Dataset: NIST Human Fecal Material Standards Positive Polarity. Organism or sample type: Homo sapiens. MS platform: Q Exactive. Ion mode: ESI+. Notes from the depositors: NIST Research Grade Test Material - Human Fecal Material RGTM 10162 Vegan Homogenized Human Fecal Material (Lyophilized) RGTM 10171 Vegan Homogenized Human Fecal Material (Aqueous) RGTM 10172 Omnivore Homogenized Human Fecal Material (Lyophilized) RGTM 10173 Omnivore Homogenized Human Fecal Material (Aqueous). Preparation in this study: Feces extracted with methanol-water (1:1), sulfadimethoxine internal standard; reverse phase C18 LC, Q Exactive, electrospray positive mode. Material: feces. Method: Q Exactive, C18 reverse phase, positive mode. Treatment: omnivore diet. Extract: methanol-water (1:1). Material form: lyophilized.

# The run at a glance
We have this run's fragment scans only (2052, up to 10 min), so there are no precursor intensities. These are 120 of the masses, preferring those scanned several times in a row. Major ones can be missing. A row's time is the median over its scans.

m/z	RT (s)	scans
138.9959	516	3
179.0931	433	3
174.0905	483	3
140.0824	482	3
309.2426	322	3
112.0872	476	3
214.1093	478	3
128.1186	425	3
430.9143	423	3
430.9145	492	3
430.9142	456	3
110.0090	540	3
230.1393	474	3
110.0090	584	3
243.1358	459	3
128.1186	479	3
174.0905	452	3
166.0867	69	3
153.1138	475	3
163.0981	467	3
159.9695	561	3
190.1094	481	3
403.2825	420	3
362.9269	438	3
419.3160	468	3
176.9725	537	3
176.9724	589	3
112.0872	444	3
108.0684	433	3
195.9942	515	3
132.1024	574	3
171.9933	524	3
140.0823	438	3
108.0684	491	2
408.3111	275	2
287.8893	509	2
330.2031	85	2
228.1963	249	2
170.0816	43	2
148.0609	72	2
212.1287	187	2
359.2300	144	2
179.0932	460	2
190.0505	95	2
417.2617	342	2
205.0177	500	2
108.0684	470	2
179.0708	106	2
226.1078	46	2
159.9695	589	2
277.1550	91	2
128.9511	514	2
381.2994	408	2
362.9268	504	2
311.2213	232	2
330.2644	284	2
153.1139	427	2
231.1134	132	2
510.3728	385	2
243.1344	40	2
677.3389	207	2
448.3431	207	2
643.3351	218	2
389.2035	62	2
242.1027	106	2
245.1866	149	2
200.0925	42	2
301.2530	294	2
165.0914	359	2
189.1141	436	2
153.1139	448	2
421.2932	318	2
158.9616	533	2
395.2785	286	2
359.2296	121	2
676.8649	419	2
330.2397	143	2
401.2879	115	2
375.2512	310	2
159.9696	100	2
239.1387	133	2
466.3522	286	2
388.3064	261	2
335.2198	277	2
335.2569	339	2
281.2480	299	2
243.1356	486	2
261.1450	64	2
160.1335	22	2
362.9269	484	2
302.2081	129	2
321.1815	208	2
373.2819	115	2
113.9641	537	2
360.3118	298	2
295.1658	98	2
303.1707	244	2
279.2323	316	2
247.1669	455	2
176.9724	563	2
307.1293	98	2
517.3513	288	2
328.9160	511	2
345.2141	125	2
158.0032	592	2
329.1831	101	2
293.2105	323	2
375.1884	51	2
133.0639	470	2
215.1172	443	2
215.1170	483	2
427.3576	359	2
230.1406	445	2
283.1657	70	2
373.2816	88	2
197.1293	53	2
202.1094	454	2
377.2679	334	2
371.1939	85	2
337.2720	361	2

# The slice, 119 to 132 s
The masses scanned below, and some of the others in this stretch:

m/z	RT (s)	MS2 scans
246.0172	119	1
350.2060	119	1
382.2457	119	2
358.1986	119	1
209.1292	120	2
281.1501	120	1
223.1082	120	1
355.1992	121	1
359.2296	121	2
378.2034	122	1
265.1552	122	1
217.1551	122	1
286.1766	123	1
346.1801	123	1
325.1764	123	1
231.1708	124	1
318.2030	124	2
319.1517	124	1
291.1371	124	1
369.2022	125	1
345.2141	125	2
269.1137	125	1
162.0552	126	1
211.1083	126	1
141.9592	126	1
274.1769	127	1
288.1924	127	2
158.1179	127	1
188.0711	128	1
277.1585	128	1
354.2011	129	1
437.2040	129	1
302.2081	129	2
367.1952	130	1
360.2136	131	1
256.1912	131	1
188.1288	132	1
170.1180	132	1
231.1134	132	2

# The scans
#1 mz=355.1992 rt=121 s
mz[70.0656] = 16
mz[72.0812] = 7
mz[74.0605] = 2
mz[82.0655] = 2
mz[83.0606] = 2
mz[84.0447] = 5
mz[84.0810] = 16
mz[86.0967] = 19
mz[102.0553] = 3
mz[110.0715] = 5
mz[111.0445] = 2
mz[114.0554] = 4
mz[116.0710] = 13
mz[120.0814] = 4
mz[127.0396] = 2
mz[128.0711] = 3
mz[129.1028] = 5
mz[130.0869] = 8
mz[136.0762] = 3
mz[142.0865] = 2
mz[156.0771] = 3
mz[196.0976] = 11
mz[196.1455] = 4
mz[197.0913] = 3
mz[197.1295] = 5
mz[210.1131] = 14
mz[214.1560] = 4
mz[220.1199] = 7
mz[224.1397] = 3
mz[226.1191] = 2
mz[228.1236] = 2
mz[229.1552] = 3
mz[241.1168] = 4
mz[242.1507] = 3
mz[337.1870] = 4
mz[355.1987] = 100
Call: Ion formula probably C16H27N4O5+. Estimated probability 0.64.
Peak formulas, by exact mass: 355.1987 C16H27N4O5+ (precursor) | 337.1870 C16H25N4O4+ (loss of H2O) | 242.1507 C11H20N3O3+ | 229.1552 C11H21N2O3+ | 228.1236 C11H18NO4+ | 226.1191 C10H16N3O3+ | 224.1397 C11H18N3O2+ | 214.1560 C10H20N3O2+ | 210.1131 C11H16NO3+ | 197.1295 C10H17N2O2+ | 196.1455 C10H18N3O+ | 196.0976 C10H14NO3+ | 156.0771 C6H10N3O2+ | 142.0865 C7H12NO2+ | 136.0762 C8H10NO+ | 130.0869 C6H12NO2+ | 129.1028 C6H13N2O+ | 128.0711 C6H10NO2+ | 127.0396 C6H7O3+ | 120.0814 C8H10N+ | 116.0710 C5H10NO2+ | 114.0554 C5H8NO2+ | 111.0445 C6H7O2+ | 110.0715 C5H8N3+ | 102.0553 C4H8NO2+ | 86.0967 C5H12N+ | 84.0810 C5H10N+ | 84.0447 C4H6NO+ | 83.0606 C4H7N2+ | 82.0655 C5H8N+ | 74.0605 C3H8NO+ | 72.0812 C4H10N+ | 70.0656 C4H8N+

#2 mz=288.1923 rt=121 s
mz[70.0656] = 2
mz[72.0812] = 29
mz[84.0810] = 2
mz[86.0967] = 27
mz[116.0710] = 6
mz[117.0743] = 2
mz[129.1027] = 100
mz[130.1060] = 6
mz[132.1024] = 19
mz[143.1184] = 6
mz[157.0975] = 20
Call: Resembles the [M+H]+ spectrum of ValylIsoleucine (CCC(C)C(NC(=O)C(N)C(C)C)C(=O)O, m/z 231.1703); the precursor differs by +C2H3NO. So [M+H]+ of C13H25N3O4. Treat the relationship as a lead only.
Peak formulas, by exact mass: 143.1184 C7H15N2O+ | 132.1024 C6H14NO2+ | 129.1027 C6H13N2O+ | 116.0710 C5H10NO2+ | 86.0967 C5H12N+ | 84.0810 C5H10N+ | 72.0812 C4H10N+ | 70.0656 C4H8N+

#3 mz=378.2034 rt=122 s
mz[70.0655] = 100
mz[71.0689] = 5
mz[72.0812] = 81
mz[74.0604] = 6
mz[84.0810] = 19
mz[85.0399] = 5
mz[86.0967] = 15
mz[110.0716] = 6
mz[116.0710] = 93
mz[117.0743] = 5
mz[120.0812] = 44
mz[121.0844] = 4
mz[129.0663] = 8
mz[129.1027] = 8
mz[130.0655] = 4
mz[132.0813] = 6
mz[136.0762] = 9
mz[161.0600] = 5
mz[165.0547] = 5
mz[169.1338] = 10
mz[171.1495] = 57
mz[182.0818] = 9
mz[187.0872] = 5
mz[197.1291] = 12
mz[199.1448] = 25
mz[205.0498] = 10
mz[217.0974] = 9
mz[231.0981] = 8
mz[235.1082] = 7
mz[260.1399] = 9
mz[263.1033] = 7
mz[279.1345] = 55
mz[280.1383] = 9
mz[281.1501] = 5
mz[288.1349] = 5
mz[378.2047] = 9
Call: Likely formula C19H27N3O5 ([M+H]+, ion C19H28N3O5+). Estimated probability 0.96.
Peak formulas, by exact mass: 378.2047 C19H28N3O5+ (precursor) | 288.1349 C15H18N3O3+ (loss of C4H10O2) | 281.1501 C14H21N2O4+ (loss of C5H7NO) | 279.1345 C14H19N2O4+ (loss of C5H9NO) | 263.1033 C13H15N2O4+ | 260.1399 C14H18N3O2+ | 235.1082 C12H15N2O3+ | 231.0981 C9H15N2O5+ | 217.0974 C12H13N2O2+ | 205.0498 C11H9O4+ | 199.1448 C10H19N2O2+ | 197.1291 C10H17N2O2+ | 187.0872 C11H11N2O+ | 182.0818 C9H12NO3+ | 171.1495 C9H19N2O+ | 169.1338 C9H17N2O+ | 165.0547 C9H9O3+ | 161.0600 C10H9O2+ | 136.0762 C8H10NO+ | 132.0813 C9H10N+ | 129.1027 C6H13N2O+ | 129.0663 C5H9N2O2+ | 120.0812 C8H10N+ | 116.0710 C5H10NO2+ | 110.0716 C5H8N3+ | 86.0967 C5H12N+ | 85.0399 C3H5N2O+ | 84.0810 C5H10N+ | 74.0604 C3H8NO+ | 72.0812 C4H10N+ | 70.0655 C4H8N+

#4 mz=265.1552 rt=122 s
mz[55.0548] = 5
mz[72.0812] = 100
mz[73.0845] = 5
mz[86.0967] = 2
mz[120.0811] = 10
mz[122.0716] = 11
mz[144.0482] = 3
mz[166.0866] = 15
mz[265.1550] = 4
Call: C14H20N2O3, seen as [M+H]+. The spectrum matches Valylphenylalanine, CC(C)C(N)C(=O)NC(Cc1ccccc1)C(=O)O (MSI level 2).
Peak formulas, by exact mass: 265.1550 C14H21N2O3+ (precursor) | 166.0866 C9H12NO2+ (loss of C5H9NO) | 120.0811 C8H10N+ phenylalanine immonium | 86.0967 C5H12N+ | 72.0812 C4H10N+ valine immonium | 55.0548 C4H7+

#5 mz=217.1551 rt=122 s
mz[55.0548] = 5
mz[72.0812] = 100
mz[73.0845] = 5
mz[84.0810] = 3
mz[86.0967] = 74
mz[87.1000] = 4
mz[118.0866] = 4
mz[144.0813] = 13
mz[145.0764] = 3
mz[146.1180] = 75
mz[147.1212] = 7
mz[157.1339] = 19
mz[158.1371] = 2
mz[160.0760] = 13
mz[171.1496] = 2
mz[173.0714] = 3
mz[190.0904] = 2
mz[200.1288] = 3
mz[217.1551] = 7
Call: Likely formula C10H20N2O3 ([M+H]+, ion C10H21N2O3+). Estimated probability 1.00.
Possible structures for C10H20N2O3 [M+H]+ (probability): Valylvaline, CC(C)C(N)C(=O)NC(C(=O)O)C(C)C (0.17) | something else (0.83)
Peak formulas, by exact mass: 217.1551 C10H21N2O3+ (precursor) | 157.1339 C8H17N2O+ (loss of C2H4O2) | 146.1180 C7H16NO2+ (loss of C3H5NO) | 118.0866 C5H12NO2+ (loss of C5H9NO) | 86.0967 C5H12N+ | 72.0812 C4H10N+ | 55.0548 C4H7+

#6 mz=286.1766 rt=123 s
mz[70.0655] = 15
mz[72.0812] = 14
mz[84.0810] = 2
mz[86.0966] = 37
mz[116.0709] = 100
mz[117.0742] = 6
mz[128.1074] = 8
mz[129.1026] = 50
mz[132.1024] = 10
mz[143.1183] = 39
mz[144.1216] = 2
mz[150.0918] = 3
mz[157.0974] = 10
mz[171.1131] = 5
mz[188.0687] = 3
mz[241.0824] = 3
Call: Tentatively Gly-Ile-Pro, CCC(C)C(NC(=O)CN)C(=O)N1CCCC1C(=O)O or a related isomer (C13H23N3O4, [M+H]+). Estimated probability 0.51.
Peak formulas, by exact mass: 171.1131 C8H15N2O2+ | 157.0974 C7H13N2O2+ | 143.1183 C7H15N2O+ | 132.1024 C6H14NO2+ | 129.1026 C6H13N2O+ | 128.1074 C7H14NO+ | 116.0709 C5H10NO2+ | 86.0966 C5H12N+ | 72.0812 C4H10N+ | 70.0655 C4H8N+

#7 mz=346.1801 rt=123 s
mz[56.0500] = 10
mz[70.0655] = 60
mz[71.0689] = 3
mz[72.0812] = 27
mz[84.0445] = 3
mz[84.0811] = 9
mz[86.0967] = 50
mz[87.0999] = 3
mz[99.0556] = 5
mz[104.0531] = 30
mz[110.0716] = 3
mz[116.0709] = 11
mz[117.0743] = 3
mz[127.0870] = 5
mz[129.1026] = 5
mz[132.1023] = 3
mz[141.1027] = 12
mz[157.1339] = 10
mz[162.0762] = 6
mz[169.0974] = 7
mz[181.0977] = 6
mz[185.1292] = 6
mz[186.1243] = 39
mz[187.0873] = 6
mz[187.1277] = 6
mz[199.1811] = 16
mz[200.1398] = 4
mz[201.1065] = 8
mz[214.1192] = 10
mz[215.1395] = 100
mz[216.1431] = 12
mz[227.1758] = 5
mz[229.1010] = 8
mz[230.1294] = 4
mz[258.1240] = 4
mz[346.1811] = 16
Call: Likely formula C15H27N3O4S ([M+H]+, ion C15H28N3O4S+). Estimated probability 0.99.
Possible structures for C15H27N3O4S [M+H]+ (probability): Met-Pro-Val, CSCCC(N)C(=O)N1CCCC1C(=O)NC(C(=O)O)C(C)C (0.32) | something else (0.68)
Peak formulas, by exact mass: 346.1811 C15H28N3O4S+ (precursor) | 230.1294 C13H16N3O+ | 229.1010 C10H17N2O2S+ | 227.1758 C12H23N2O2+ | 215.1395 C10H19N2O3+ | 214.1192 C9H16N3O3+ | 201.1065 C9H17N2OS+ | 199.1811 C11H23N2O+ | 187.0873 C11H11N2O+ | 186.1243 C8H16N3O2+ | 185.1292 C9H17N2O2+ | 181.0977 C9H13N2O2+ | 169.0974 C8H13N2O2+ | 162.0762 C6H12NO4+ | 157.1339 C8H17N2O+ | 141.1027 C7H13N2O+ | 129.1026 C6H13N2O+ | 127.0870 C6H11N2O+ | 116.0709 C5H10NO2+ | 104.0531 C4H10NS+ | 99.0556 C4H7N2O+ | 86.0967 C5H12N+ | 84.0811 C5H10N+ | 72.0812 C4H10N+ | 70.0655 C4H8N+ | 56.0500 C3H6N+

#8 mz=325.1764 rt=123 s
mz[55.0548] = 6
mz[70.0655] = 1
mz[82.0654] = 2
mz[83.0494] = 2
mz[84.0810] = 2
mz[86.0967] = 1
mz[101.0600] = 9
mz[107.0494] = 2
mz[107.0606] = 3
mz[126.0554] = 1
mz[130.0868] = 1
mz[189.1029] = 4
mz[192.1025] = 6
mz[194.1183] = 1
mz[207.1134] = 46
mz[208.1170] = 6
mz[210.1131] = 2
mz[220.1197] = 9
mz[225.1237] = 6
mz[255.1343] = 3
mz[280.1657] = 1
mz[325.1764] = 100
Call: Ion formula probably C16H25N2O5+. The call may need more than this one scan. Estimated probability 0.62.
Peak formulas, by exact mass: 325.1764 C16H25N2O5+ (precursor) | 255.1343 C12H19N2O4+ (loss of C4H6O) | 225.1237 C11H17N2O3+ | 210.1131 C11H16NO3+ | 207.1134 C11H15N2O2+ | 192.1025 C11H14NO2+ | 189.1029 C11H13N2O+ | 107.0606 C6H7N2+ | 101.0600 C5H9O2+ | 55.0548 C4H7+

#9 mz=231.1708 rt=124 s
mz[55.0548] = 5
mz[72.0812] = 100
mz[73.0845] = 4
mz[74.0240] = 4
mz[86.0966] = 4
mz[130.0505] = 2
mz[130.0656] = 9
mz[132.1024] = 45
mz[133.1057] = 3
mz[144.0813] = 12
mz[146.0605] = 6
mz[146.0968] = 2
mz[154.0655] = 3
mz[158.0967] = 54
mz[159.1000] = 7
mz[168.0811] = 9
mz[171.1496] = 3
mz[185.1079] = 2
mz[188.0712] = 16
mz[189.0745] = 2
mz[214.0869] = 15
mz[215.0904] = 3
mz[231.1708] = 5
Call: Likely formula C11H22N2O3 ([M+H]+, ion C11H23N2O3+). Estimated probability 0.98.
Possible structures for C11H22N2O3 [M+H]+ (probability): Valylleucine, CC(C)CC(NC(=O)C(N)C(C)C)C(=O)O (0.18) | ValylIsoleucine, CCC(C)C(NC(=O)C(N)C(C)C)C(=O)O (0.06) | something else (0.76)
Peak formulas, by exact mass: 231.1708 C11H23N2O3+ (precursor) | 132.1024 C6H14NO2+ (loss of C5H9NO) | 86.0966 C5H12N+ | 72.0812 C4H10N+ | 55.0548 C4H7+

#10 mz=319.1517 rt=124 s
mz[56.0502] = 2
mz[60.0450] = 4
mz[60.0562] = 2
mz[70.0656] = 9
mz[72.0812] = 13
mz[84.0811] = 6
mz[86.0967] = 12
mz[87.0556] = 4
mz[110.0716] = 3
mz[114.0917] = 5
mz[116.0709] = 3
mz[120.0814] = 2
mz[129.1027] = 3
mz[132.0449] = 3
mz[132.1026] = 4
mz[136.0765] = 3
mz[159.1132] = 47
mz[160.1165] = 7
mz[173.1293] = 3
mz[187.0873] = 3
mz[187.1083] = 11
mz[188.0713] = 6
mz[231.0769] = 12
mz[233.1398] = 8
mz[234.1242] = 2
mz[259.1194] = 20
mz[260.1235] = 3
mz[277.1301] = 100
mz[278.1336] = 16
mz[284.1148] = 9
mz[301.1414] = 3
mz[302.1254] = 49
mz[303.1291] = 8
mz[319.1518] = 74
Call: Ion formula probably C14H19N6O3+. This scan alone may not settle the call. Estimated probability 0.75.
Peak formulas, by exact mass: 319.1518 C14H19N6O3+ (precursor) | 302.1254 C14H16N5O3+ (loss of NH3) | 284.1148 C14H14N5O2+ (loss of H2O + NH3) | 277.1301 C13H17N4O3+ (loss of CH2N2) | 259.1194 C13H15N4O2+ (loss of CH4N2O) | 233.1398 C12H17N4O+ (loss of C2H2N2O2) | 231.0769 C12H11N2O3+ (loss of C2H8N4) | 188.0713 C11H10NO2+ | 187.1083 C8H15N2O3+ | 159.1132 C7H15N2O2+ | 114.0917 C6H12NO+ | 87.0556 C3H7N2O+ | 86.0967 C5H12N+ | 84.0811 C5H10N+ | 72.0812 C4H10N+ | 70.0656 C4H8N+ | 60.0450 C2H6NO+

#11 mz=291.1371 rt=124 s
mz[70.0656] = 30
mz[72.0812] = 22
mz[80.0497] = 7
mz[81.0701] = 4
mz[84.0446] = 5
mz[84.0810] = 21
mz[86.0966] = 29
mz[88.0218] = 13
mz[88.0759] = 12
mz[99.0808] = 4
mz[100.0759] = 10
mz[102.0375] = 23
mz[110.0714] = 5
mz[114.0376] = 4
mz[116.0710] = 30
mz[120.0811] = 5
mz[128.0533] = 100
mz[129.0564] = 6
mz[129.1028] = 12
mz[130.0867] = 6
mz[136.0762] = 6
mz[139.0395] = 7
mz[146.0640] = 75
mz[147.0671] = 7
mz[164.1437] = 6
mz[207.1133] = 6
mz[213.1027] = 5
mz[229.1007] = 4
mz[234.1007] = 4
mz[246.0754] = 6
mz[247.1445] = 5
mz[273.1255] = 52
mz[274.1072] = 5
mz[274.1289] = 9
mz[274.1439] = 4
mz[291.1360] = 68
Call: By mass alone: 164.1437 C11H18N+, 130.0867 C6H12NO2+, 129.1028 C6H13N2O+, 120.0811 C8H10N+, 116.0710 C5H10NO2+, 100.0759 C5H10NO+, 88.0759 C4H10NO+, 86.0966 C5H12N+, 84.0810 C5H10N+, 80.0497 C5H6N+, 72.0812 C4H10N+, 70.0656 C4H8N+. Possible markers: 86.0966 (leucine or isoleucine immonium), 84.0810 (lysine or pipecolate immonium), 70.0656 (proline immonium).

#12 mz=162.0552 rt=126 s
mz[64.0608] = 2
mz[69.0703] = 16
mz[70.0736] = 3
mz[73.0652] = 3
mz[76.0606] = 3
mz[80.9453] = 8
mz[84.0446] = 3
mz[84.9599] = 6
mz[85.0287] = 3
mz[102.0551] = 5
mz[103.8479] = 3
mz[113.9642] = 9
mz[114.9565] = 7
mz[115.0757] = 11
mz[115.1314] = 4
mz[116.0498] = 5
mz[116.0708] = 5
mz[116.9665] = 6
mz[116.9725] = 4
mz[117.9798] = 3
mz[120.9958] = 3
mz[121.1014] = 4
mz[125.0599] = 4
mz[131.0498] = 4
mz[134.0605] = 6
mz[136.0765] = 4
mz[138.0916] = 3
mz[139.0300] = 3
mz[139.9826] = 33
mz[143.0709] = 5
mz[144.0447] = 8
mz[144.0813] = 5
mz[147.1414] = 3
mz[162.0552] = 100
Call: Likely formula C9H7NO2 ([M+H]+, ion C9H8NO2+).

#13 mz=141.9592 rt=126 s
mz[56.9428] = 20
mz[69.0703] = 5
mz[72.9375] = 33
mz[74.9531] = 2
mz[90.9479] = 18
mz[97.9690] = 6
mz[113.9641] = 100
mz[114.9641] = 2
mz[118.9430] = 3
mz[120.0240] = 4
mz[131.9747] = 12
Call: Reads as inorganic or metal-containing ion. Estimated probability 0.80.

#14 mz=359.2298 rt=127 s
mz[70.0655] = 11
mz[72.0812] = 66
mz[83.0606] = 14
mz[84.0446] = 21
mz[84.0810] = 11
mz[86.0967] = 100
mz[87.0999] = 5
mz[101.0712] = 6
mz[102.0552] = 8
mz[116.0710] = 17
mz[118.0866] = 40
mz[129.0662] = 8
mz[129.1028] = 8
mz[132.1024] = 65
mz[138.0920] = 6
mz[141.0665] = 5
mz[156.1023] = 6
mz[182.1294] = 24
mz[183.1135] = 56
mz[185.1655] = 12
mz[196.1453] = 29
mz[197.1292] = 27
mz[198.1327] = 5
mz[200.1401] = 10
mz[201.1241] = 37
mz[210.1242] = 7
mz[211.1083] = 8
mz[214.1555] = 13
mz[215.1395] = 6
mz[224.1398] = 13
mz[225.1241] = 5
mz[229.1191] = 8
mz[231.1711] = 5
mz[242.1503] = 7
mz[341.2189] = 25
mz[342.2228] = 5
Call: Tentatively Gln-Val-Leu, CC(C)CC(NC(=O)C(NC(=O)C(N)CCC(N)=O)C(C)C)C(=O)O or a related isomer (C16H30N4O5, [M+H]+). Estimated probability 0.51.
Possible structures for C16H30N4O5 [M+H]+ (probability): Gln-Val-Leu, CC(C)CC(NC(=O)C(NC(=O)C(N)CCC(N)=O)C(C)C)C(=O)O (0.33) | Gln-Val-Ile, CCC(C)C(NC(=O)C(NC(=O)C(N)CCC(N)=O)C(C)C)C(=O)O (0.12) | something else (0.55)
Peak formulas, by exact mass: 341.2189 C16H29N4O4+ (loss of H2O) | 242.1503 C11H20N3O3+ | 231.1711 C11H23N2O3+ | 229.1191 C10H17N2O4+ | 225.1241 C11H17N2O3+ | 224.1398 C11H18N3O2+ | 215.1395 C10H19N2O3+ | 214.1555 C10H20N3O2+ | 211.1083 C10H15N2O3+ | 210.1242 C10H16N3O2+ | 201.1241 C9H17N2O3+ | 200.1401 C9H18N3O2+ | 197.1292 C10H17N2O2+ | 196.1453 C10H18N3O+ | 185.1655 C10H21N2O+ | 183.1135 C9H15N2O2+ | 182.1294 C9H16N3O+ | 156.1023 C8H14NO2+ | 141.0665 C6H9N2O2+ | 138.0920 C8H12NO+ | 132.1024 C6H14NO2+ | 129.1028 C6H13N2O+ | 129.0662 C5H9N2O2+ | 118.0866 C5H12NO2+ | 116.0710 C5H10NO2+ | 102.0552 C4H8NO2+ | 101.0712 C4H9N2O+ | 86.0967 C5H12N+ | 84.0810 C5H10N+ | 84.0446 C4H6NO+ | 83.0606 C4H7N2+ | 72.0812 C4H10N+ | 70.0655 C4H8N+

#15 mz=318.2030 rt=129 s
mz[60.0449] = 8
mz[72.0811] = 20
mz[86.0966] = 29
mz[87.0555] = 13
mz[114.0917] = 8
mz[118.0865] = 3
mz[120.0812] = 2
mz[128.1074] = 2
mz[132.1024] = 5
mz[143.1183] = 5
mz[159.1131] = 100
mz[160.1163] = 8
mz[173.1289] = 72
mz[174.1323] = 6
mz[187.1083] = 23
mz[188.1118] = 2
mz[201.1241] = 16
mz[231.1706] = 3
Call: Likely formula C14H27N3O5 ([M+H]+, ion C14H28N3O5+). Estimated probability 1.00.
Possible structures for C14H27N3O5 [M+H]+ (probability): Ser-Val-Ile, CCC(C)C(NC(=O)C(NC(=O)C(N)CO)C(C)C)C(=O)O (0.20) | Ser-Val-Leu, CC(C)CC(NC(=O)C(NC(=O)C(N)CO)C(C)C)C(=O)O (0.15) | Ser-Leu-Val, CC(C)CC(NC(=O)C(N)CO)C(=O)NC(C(=O)O)C(C)C (0.07) | something else (0.58)
Peak formulas, by exact mass: 201.1241 C9H17N2O3+ | 187.1083 C8H15N2O3+ | 173.1289 C8H17N2O2+ | 159.1131 C7H15N2O2+ | 143.1183 C7H15N2O+ | 132.1024 C6H14NO2+ | 114.0917 C6H12NO+ | 87.0555 C3H7N2O+ | 86.0966 C5H12N+ | 72.0811 C4H10N+ | 60.0449 C2H6NO+

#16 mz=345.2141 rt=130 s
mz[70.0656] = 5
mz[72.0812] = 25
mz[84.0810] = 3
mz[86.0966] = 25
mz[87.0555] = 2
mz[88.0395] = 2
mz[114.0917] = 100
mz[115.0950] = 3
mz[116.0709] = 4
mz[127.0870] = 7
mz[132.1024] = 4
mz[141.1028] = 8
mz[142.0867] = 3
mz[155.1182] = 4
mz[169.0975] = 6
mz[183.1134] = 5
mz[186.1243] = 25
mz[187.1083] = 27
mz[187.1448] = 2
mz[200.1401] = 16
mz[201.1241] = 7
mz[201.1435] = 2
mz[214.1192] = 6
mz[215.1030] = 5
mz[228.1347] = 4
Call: Likely formula C15H28N4O5 ([M+H]+, ion C15H29N4O5+). Estimated probability 0.78.
Peak formulas, by exact mass: 215.1030 C9H15N2O4+ | 214.1192 C9H16N3O3+ | 201.1241 C9H17N2O3+ | 200.1401 C9H18N3O2+ | 187.1083 C8H15N2O3+ | 186.1243 C8H16N3O2+ | 183.1134 C9H15N2O2+ | 169.0975 C8H13N2O2+ | 141.1028 C7H13N2O+ | 132.1024 C6H14NO2+ | 127.0870 C6H11N2O+ | 116.0709 C5H10NO2+ | 114.0917 C6H12NO+ | 86.0966 C5H12N+ | 72.0812 C4H10N+ | 70.0656 C4H8N+

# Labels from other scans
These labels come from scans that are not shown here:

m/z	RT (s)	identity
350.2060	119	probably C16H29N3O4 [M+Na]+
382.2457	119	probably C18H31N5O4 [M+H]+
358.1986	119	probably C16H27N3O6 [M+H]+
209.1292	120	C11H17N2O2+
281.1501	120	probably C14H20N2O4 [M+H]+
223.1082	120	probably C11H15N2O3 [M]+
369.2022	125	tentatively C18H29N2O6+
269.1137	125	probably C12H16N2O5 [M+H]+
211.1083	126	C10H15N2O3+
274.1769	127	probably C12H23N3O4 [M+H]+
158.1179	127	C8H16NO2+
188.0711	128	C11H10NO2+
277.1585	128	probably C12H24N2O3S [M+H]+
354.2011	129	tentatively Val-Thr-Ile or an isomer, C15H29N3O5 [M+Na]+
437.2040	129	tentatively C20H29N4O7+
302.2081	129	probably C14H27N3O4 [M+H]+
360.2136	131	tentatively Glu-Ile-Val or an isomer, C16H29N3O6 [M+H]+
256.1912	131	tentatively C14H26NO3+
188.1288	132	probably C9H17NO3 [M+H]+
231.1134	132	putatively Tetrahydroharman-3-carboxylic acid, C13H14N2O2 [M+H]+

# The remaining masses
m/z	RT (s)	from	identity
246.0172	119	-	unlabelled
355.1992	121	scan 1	tentatively C16H27N4O5+
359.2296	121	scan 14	tentatively Gln-Val-Leu or an isomer, C16H30N4O5 [M+H]+
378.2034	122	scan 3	probably C19H27N3O5 [M+H]+
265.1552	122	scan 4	putatively Valylphenylalanine, C14H20N2O3 [M+H]+
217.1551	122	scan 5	probably C10H20N2O3 [M+H]+
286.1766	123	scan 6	tentatively Gly-Ile-Pro or an isomer, C13H23N3O4 [M+H]+
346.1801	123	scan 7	probably C15H27N3O4S [M+H]+
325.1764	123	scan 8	tentatively C16H25N2O5+
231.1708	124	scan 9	probably C11H22N2O3 [M+H]+
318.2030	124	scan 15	probably C14H27N3O5 [M+H]+
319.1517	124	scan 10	tentatively C14H19N6O3+
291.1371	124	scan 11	unlabelled
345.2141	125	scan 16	probably C15H28N4O5 [M+H]+
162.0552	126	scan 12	probably C9H7NO2 [M+H]+
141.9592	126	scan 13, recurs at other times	probably an inorganic or metal-containing ion (perhaps background, or a peak's tail)
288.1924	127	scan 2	probably C13H25N3O4 [M+H]+
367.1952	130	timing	probably [M+Na]+ of the molecule that gives 345.2141 (C15H28N4O5)
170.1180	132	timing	probably [M+H-H2O]+ of the molecule that gives 188.1288 (C9H17NO3)

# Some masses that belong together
- At 125 s, 2 masses probably come from one molecule, C15H28N4O5: 345.2141 [M+H]+ and 367.1952 [M+Na]+.
- At 132 s, 2 masses probably come from one molecule, C9H17NO3: 188.1288 [M+H]+ and 170.1180 [M+H-H2O]+.